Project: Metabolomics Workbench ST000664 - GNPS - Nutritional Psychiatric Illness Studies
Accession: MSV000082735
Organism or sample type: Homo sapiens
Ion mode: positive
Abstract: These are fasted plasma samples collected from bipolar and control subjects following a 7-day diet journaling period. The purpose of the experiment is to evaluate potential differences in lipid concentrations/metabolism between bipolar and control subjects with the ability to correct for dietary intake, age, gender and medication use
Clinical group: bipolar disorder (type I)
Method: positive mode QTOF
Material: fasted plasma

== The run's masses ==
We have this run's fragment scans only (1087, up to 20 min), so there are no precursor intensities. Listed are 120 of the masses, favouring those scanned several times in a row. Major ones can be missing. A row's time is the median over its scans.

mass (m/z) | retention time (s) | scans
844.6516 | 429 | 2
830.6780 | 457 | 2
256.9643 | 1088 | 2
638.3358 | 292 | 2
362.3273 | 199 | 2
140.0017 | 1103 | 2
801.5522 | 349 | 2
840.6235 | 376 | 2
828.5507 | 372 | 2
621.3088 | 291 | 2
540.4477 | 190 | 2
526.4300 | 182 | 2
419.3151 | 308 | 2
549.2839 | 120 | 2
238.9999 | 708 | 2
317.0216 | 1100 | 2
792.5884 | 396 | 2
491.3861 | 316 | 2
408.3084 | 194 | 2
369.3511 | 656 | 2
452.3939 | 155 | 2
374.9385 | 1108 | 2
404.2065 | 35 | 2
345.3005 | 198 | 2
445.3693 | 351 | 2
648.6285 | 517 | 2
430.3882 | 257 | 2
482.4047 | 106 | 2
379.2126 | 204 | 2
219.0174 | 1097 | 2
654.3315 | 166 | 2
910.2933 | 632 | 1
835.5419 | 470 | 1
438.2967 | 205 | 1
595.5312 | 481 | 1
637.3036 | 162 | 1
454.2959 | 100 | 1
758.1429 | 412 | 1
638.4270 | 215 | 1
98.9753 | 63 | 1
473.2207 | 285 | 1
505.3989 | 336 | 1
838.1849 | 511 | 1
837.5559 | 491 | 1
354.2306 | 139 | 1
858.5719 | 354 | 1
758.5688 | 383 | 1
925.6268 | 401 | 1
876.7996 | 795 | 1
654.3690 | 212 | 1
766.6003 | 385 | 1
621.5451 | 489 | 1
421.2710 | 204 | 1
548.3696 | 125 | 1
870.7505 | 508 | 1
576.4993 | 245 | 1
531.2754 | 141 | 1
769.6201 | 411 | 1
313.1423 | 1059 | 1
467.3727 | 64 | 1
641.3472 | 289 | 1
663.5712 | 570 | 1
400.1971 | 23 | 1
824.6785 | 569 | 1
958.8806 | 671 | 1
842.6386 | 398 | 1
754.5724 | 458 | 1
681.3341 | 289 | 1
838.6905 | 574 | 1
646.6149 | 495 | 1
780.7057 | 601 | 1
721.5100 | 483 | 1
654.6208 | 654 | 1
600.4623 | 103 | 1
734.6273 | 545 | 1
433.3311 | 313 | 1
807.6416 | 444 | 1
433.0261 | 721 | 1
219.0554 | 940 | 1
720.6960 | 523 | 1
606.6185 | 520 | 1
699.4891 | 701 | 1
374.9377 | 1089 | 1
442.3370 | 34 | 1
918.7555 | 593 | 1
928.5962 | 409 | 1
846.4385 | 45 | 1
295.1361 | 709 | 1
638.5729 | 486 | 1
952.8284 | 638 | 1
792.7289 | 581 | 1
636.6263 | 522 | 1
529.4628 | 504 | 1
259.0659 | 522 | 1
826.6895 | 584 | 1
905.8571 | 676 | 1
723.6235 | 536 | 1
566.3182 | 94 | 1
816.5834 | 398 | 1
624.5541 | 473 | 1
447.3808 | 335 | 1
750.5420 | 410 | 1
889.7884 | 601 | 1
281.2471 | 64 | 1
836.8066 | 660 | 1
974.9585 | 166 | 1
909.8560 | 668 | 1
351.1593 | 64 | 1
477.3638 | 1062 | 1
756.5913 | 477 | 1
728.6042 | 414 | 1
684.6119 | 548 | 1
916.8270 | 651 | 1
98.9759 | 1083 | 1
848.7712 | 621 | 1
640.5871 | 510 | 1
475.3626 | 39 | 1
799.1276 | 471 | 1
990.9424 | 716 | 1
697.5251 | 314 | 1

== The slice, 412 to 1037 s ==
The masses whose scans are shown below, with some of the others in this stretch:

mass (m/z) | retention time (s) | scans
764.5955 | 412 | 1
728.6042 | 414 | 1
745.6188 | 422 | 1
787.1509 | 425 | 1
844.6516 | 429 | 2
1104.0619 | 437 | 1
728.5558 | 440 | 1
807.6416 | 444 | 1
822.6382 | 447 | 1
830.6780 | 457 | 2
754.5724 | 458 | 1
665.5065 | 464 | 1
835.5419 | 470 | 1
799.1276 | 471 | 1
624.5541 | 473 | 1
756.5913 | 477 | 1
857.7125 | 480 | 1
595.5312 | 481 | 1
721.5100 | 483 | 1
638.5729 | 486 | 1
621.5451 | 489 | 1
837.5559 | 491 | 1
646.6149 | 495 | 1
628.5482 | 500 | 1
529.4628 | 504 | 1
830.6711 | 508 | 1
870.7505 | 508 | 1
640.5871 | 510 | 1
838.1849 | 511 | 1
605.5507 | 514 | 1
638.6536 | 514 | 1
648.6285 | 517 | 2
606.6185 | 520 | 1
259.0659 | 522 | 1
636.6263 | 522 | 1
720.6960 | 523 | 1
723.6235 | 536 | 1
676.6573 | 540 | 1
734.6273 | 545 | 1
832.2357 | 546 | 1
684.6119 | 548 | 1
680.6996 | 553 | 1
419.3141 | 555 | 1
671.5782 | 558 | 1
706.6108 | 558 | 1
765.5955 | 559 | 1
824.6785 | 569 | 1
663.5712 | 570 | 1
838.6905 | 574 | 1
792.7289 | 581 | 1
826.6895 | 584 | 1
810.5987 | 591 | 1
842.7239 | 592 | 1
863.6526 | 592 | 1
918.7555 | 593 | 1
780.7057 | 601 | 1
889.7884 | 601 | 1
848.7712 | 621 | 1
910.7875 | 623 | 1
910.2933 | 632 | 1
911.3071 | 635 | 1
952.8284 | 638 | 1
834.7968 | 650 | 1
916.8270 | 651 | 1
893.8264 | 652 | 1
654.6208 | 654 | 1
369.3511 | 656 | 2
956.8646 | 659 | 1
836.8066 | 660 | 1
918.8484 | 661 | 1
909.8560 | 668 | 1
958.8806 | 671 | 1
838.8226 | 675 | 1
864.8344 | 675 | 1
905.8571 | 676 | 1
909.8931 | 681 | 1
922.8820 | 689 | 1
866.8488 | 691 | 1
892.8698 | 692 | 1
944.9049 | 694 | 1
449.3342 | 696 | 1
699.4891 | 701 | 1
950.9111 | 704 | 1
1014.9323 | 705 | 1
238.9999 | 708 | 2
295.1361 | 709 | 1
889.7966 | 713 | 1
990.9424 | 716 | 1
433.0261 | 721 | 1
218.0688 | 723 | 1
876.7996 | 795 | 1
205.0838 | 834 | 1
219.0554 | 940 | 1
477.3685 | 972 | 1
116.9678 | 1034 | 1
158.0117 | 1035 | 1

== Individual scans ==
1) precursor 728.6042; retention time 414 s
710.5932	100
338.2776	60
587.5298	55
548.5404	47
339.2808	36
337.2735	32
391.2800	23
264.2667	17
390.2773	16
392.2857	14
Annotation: C42H82NO8+; most likely C42H81NO8 as [M+H]+. No structure assigned.

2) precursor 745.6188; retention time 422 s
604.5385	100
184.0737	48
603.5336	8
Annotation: Composition C42H86N2O6P+; not identified further.

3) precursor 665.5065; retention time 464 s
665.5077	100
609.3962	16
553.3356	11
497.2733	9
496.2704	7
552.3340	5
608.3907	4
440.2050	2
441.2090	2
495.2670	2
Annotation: Best ion formula, uncertain: C41H70NaO5+. This ion alone may not settle the call.

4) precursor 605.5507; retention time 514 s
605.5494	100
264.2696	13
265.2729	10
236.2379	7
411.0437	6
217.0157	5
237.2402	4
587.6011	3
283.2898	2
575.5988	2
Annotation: Best ion formula, uncertain: C39H73O4+. This ion alone may not settle the call.

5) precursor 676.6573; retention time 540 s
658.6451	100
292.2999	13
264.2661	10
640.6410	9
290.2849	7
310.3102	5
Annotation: Composition C44H86NO3+; not identified further. A better scan would help confirm this.

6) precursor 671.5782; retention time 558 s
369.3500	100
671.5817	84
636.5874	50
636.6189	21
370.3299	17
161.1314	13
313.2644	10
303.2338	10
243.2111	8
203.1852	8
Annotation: Likely the lipid CE 20:5 (C47H74O2, [M+H]+).

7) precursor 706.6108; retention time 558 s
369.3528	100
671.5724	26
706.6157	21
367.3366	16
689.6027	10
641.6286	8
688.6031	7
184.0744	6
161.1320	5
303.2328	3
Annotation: A weak lead: CE 20:4;O, C47H76O3, [M+NH4]+. A better scan would help confirm this. (p = 0.69).
Fragment ions: 161.1320 C12H17+; 367.3366 C27H43+; 369.3528 C27H45+; 688.6031 C47H78NO2+ (loss of H2O); 706.6157 C47H80NO3+ precursor

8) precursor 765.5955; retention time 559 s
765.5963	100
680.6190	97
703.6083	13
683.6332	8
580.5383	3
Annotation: Best ion formula, uncertain: C47H82NaO6+. This ion alone may not settle the call.

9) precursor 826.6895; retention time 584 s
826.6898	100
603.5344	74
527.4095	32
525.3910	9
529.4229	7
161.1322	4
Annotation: Best ion formula, uncertain: C52H92NO6+.
Fragment ions: 161.1322 C12H17+; 525.3910 C34H53O4+; 527.4095 C34H55O4+; 529.4229 C34H57O4+; 603.5344 C39H71O4+; 826.6898 C52H92NO6+ precursor

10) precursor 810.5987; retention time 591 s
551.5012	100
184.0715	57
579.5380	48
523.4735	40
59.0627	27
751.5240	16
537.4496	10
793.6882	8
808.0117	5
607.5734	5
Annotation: Likely the lipid PC 38:4 (C46H84NO8P, [M+H]+). (p = 0.81).
Fragment ions: 523.4735 C33H63O4+; 537.4496 C33H61O5+; 551.5012 C35H67O4+; 751.5240 C43H76O8P+ (loss of C3H9N)

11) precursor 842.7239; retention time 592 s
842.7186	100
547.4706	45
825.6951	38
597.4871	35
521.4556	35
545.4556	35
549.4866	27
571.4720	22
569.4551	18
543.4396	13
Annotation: [M+NH4]+ of TG 50:5, C53H92O6 (rule-based lipid annotation).
Fragment ions: 521.4556 C33H61O4+; 543.4396 C35H59O4+; 545.4556 C35H61O4+; 547.4706 C35H63O4+; 549.4866 C35H65O4+; 569.4551 C37H61O4+; 571.4720 C37H63O4+; 597.4871 C39H65O4+; 825.6951 C53H93O6+ (loss of NH3); 842.7186 C53H96NO6+ precursor

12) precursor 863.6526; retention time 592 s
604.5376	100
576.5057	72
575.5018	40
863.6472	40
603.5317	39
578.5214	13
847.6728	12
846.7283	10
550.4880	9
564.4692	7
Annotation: Elutes with scan 11, and the two masses fit one molecule, C53H92O6, as [M+NH4]+ there and [M+K]+ here. So this ion is probably C53H92KO6+.
Fragment ions: 575.5018 C37H67O4+; 576.5057 C39H69K+•; 578.5214 C39H71K+•; 604.5376 C41H73K+•; 863.6472 C53H92KO6+ precursor

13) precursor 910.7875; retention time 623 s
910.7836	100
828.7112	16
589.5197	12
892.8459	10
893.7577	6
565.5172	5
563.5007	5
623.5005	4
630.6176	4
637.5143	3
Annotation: Composition C58H104NO6+; not identified further. (p = 0.99). Class: Glycerolipids.
Fragment ions: 563.5007 C36H67O4+; 565.5172 C36H69O4+; 589.5197 C38H69O4+; 623.5005 C41H67O4+; 630.6176 C42H80NO2+; 828.7112 C52H94NO6+ (loss of C6H10); 893.7577 C58H101O6+ (loss of NH3); 910.7836 C58H104NO6+ precursor

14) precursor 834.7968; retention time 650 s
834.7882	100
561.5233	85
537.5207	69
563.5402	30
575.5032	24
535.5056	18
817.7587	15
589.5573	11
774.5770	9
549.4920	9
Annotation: C53H104NO5+; most likely C53H100O5 as [M+NH4]+. No structure assigned. (p = 0.99). Class: Glycerolipids.
Fragment ions: 535.5056 C35H67O3+; 549.4920 C35H65O4+; 561.5233 C37H69O3+; 563.5402 C37H71O3+; 589.5573 C39H73O3+; 834.7882 C53H104NO5+ precursor

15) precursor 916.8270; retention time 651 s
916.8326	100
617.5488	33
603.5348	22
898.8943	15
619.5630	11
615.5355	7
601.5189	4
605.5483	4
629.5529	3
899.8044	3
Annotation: triacylglycerol; TG 55:3; C58H106O6; [M+NH4]+.
Fragment ions: 601.5189 C39H69O4+; 603.5348 C39H71O4+; 605.5483 C39H73O4+; 615.5355 C40H71O4+; 617.5488 C40H73O4+; 619.5630 C40H75O4+; 629.5529 C41H73O4+; 899.8044 C58H107O6+ (loss of NH3); 916.8326 C58H110NO6+ precursor

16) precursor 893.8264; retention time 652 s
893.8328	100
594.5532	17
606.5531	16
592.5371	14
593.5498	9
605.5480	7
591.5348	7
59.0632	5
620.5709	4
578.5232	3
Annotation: Composition C55H109N2O6+; not identified further. This ion alone may not settle the call.

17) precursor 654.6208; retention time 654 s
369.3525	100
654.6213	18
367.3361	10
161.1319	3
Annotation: CE 17:1, C44H76O2, [M+NH4]+; cholesteryl ester by its class-specific fragments.
Fragment ions: 367.3361 C27H43+; 369.3525 C27H45+; 654.6213 C44H80NO2+ precursor

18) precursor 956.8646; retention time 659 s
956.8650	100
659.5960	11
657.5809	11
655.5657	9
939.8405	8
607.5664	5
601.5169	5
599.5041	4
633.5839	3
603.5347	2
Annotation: Lipid: TG 58:4 (C61H110O6, [M+NH4]+). Only the total of carbons and double bonds is known.
Fragment ions: 599.5041 C39H67O4+; 601.5169 C39H69O4+; 603.5347 C39H71O4+; 607.5664 C39H75O4+; 633.5839 C41H77O4+; 655.5657 C43H75O4+; 657.5809 C43H77O4+; 659.5960 C43H79O4+; 939.8405 C61H111O6+ (loss of NH3); 956.8650 C61H114NO6+ precursor

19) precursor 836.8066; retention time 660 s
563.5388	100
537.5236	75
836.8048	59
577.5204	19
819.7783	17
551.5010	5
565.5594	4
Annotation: Best ion formula, uncertain: C53H106NO5+.
Fragment ions: 537.5236 C35H69O3+; 551.5010 C35H67O4+; 563.5388 C37H71O3+; 819.7783 C53H103O5+ (loss of NH3); 836.8048 C53H106NO5+ precursor

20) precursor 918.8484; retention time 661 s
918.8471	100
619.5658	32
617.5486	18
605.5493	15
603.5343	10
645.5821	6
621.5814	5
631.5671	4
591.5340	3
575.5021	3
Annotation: Level 3: TG 55:2 | C58H108O6 | [M+NH4]+.
Fragment ions: 575.5021 C37H67O4+; 591.5340 C38H71O4+; 603.5343 C39H71O4+; 605.5493 C39H73O4+; 617.5486 C40H73O4+; 619.5658 C40H75O4+; 621.5814 C40H77O4+; 631.5671 C41H75O4+; 645.5821 C42H77O4+; 918.8471 C58H112NO6+ precursor

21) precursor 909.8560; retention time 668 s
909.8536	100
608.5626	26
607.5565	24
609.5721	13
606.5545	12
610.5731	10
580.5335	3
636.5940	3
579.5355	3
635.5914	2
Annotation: Composition C56H113N2O6+; not identified further. This ion alone may not settle the call. (p = 0.93).
Fragment ions: 579.5355 C37H71O4+; 580.5335 C36H70NO4+; 608.5626 C38H74NO4+; 636.5940 C40H78NO4+; 909.8536 C56H113N2O6+ precursor

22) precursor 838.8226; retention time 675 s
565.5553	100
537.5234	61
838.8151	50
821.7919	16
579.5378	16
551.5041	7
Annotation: Best ion formula, uncertain: C53H108NO5+.
Fragment ions: 537.5234 C35H69O3+; 565.5553 C37H73O3+; 821.7919 C53H105O5+ (loss of NH3); 838.8151 C53H108NO5+ precursor

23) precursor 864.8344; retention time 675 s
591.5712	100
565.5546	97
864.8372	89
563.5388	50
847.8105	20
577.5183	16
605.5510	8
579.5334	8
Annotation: Best ion formula, uncertain: C55H110NO5+.
Fragment ions: 563.5388 C37H71O3+; 565.5546 C37H73O3+; 579.5334 C37H71O4+; 591.5712 C39H75O3+; 847.8105 C55H107O5+ (loss of NH3); 864.8372 C55H110NO5+ precursor

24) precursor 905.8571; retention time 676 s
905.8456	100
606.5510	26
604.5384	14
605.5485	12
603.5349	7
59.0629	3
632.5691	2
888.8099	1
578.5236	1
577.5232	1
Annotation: Best ion formula, uncertain: C57H113N2O5+. This ion alone may not settle the call.

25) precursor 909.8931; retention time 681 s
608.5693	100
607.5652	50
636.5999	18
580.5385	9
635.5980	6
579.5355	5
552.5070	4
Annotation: Best ion formula, uncertain: C57H117N2O5+. This ion alone may not settle the call.

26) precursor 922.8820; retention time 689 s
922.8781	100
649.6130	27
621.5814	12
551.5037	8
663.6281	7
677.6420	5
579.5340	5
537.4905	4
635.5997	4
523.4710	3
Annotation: triacylglycerol; TG 55:0; C58H112O6; [M+NH4]+.
Fragment ions: 523.4710 C33H63O4+; 537.4905 C34H65O4+; 551.5037 C35H67O4+; 579.5340 C37H71O4+; 621.5814 C40H77O4+; 635.5997 C41H79O4+; 649.6130 C42H81O4+; 663.6281 C43H83O4+; 677.6420 C44H85O4+; 922.8781 C58H116NO6+ precursor

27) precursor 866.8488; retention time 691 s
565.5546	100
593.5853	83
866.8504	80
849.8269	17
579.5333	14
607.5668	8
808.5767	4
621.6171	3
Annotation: Best ion formula, uncertain: C55H112NO5+.
Fragment ions: 565.5546 C37H73O3+; 593.5853 C39H77O3+; 849.8269 C55H109O5+ (loss of NH3); 866.8504 C55H112NO5+ precursor

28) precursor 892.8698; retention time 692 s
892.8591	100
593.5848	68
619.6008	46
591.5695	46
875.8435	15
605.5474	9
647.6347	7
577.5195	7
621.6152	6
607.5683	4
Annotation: Best ion formula, uncertain: C57H114NO5+.
Fragment ions: 591.5695 C39H75O3+; 593.5848 C39H77O3+; 607.5683 C39H75O4+; 619.6008 C41H79O3+; 621.6152 C41H81O3+; 647.6347 C43H83O3+; 875.8435 C57H111O5+ (loss of NH3)

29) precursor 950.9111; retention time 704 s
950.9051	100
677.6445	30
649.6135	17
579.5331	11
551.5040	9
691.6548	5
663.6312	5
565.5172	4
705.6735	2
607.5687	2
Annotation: Level 3: TG 57:0 | C60H116O6 | [M+NH4]+. Sum composition; the individual chains are not resolved.
Fragment ions: 551.5040 C35H67O4+; 565.5172 C36H69O4+; 579.5331 C37H71O4+; 607.5687 C39H75O4+; 649.6135 C42H81O4+; 663.6312 C43H83O4+; 677.6445 C44H85O4+; 705.6735 C46H89O4+; 950.9051 C60H120NO6+ precursor

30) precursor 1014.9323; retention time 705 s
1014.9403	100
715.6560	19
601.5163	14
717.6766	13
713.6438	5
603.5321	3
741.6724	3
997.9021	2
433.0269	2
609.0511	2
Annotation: Best ion formula, uncertain: C65H124NO6+.
Fragment ions: 601.5163 C39H69O4+; 603.5321 C39H71O4+; 713.6438 C47H85O4+; 715.6560 C47H87O4+; 717.6766 C47H89O4+; 741.6724 C49H89O4+; 1014.9403 C65H124NO6+ precursor

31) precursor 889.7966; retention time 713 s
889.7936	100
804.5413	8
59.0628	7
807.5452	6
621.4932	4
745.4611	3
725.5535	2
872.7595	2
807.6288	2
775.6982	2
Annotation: Best ion formula, uncertain: C55H105N2O6+. This ion alone may not settle the call.

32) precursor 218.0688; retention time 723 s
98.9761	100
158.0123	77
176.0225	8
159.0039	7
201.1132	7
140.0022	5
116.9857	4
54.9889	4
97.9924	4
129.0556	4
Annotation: Likely calcium adduct ion: CaC7H16NO4+. (p = 0.62)

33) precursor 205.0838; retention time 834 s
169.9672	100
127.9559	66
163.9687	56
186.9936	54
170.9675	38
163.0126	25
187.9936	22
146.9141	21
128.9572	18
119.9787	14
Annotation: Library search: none. No formula scored well.

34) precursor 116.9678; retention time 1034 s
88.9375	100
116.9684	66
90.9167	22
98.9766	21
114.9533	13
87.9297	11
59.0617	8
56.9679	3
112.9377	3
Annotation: Reads as inorganic or metal-containing ion. (p = 0.80)

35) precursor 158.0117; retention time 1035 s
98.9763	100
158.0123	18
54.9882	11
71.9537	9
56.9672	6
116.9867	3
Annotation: Reads as inorganic or metal-containing ion. (p = 0.80)

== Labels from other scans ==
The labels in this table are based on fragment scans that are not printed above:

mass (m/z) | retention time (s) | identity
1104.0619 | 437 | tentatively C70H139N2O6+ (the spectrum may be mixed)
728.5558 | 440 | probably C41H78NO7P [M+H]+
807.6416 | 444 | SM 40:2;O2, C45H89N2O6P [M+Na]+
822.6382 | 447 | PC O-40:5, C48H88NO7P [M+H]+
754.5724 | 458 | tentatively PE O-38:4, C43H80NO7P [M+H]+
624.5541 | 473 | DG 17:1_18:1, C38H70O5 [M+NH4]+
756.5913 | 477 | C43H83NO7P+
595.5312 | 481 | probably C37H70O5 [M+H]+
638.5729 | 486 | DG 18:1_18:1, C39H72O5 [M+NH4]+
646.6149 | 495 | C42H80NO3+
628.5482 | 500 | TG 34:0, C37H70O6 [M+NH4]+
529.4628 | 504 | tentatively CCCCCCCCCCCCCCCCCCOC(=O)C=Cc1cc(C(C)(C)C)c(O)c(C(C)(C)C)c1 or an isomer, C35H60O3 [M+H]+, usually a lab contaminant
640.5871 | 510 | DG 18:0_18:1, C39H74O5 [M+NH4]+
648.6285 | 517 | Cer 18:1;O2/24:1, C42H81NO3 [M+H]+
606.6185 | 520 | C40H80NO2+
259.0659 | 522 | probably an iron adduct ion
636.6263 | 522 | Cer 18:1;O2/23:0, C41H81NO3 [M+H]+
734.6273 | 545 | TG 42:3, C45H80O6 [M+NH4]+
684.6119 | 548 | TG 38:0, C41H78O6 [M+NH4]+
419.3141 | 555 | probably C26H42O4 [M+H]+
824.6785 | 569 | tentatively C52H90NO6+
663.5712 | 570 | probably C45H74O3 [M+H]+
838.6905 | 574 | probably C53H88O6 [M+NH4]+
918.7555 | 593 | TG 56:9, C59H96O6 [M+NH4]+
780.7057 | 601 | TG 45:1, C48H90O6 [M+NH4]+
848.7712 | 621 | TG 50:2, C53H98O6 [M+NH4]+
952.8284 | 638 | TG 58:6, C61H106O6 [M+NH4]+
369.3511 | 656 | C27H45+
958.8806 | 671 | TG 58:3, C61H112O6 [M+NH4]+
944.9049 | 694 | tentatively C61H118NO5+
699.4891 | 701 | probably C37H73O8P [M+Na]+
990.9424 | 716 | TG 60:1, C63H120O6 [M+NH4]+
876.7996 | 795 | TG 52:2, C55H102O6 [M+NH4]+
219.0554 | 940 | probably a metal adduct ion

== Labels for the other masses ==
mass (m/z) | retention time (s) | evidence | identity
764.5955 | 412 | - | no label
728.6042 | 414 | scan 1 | probably C42H81NO8 [M+H]+
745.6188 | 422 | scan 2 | probably C42H86N2O6P+
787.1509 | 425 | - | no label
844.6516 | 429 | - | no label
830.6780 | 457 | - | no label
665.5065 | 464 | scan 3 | tentatively C41H70NaO5+
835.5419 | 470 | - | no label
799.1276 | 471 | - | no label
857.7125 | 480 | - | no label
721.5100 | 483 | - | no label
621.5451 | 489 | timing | probably [M+H]+ of the molecule that gives 638.5729 (DG 18:1_18:1)
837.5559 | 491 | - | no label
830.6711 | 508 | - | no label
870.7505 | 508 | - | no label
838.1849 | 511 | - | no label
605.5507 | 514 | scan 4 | tentatively C39H73O4+
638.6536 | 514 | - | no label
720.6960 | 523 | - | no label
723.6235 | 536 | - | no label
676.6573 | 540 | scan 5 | probably C44H86NO3+
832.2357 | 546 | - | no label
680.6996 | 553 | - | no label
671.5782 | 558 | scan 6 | likely CE 20:5, C47H74O2 [M+H]+
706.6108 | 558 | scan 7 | tentatively CE 20:4;O, C47H76O3 [M+NH4]+
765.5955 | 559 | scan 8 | tentatively C47H82NaO6+
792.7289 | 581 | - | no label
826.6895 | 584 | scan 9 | tentatively C52H92NO6+
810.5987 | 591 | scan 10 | likely PC 38:4, C46H84NO8P [M+H]+
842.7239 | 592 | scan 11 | TG 50:5, C53H92O6 [M+NH4]+
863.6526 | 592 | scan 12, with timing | probably [M+K]+ of the molecule that gives 842.7239 (TG 50:5)
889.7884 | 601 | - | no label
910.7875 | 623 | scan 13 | C58H104NO6+
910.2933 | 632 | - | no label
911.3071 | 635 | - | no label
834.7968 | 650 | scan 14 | probably C53H100O5 [M+NH4]+
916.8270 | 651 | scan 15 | TG 55:3, C58H106O6 [M+NH4]+
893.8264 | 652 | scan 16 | probably C55H109N2O6+
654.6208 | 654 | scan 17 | CE 17:1, C44H76O2 [M+NH4]+
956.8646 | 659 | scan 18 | TG 58:4, C61H110O6 [M+NH4]+
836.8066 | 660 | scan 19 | tentatively C53H106NO5+
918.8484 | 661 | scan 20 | TG 55:2, C58H108O6 [M+NH4]+
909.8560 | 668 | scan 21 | probably C56H113N2O6+
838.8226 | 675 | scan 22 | tentatively C53H108NO5+
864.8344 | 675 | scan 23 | tentatively C55H110NO5+
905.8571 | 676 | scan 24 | tentatively C57H113N2O5+
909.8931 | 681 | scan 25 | tentatively C57H117N2O5+
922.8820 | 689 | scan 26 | TG 55:0, C58H112O6 [M+NH4]+
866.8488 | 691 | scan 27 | tentatively C55H112NO5+
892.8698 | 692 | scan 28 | tentatively C57H114NO5+
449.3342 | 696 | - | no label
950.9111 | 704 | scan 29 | TG 57:0, C60H116O6 [M+NH4]+
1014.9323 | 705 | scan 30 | tentatively C65H124NO6+
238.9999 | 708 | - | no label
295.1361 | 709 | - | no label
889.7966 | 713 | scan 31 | tentatively C55H105N2O6+
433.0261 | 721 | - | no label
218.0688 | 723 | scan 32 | probably a calcium adduct ion
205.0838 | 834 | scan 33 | no label
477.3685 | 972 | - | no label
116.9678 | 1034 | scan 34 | probably an inorganic or metal-containing ion
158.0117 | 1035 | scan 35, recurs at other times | probably an inorganic or metal-containing ion (perhaps background, or a peak's tail)

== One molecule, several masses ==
- At 486 s, 2 masses probably come from one molecule, DG 18:1_18:1 (C39H72O5): 638.5729 [M+NH4]+ and 621.5451 [M+H]+.
- At 592 s, 2 masses probably come from one molecule, TG 50:5 (C53H92O6): 842.7239 [M+NH4]+ and 863.6526 [M+K]+.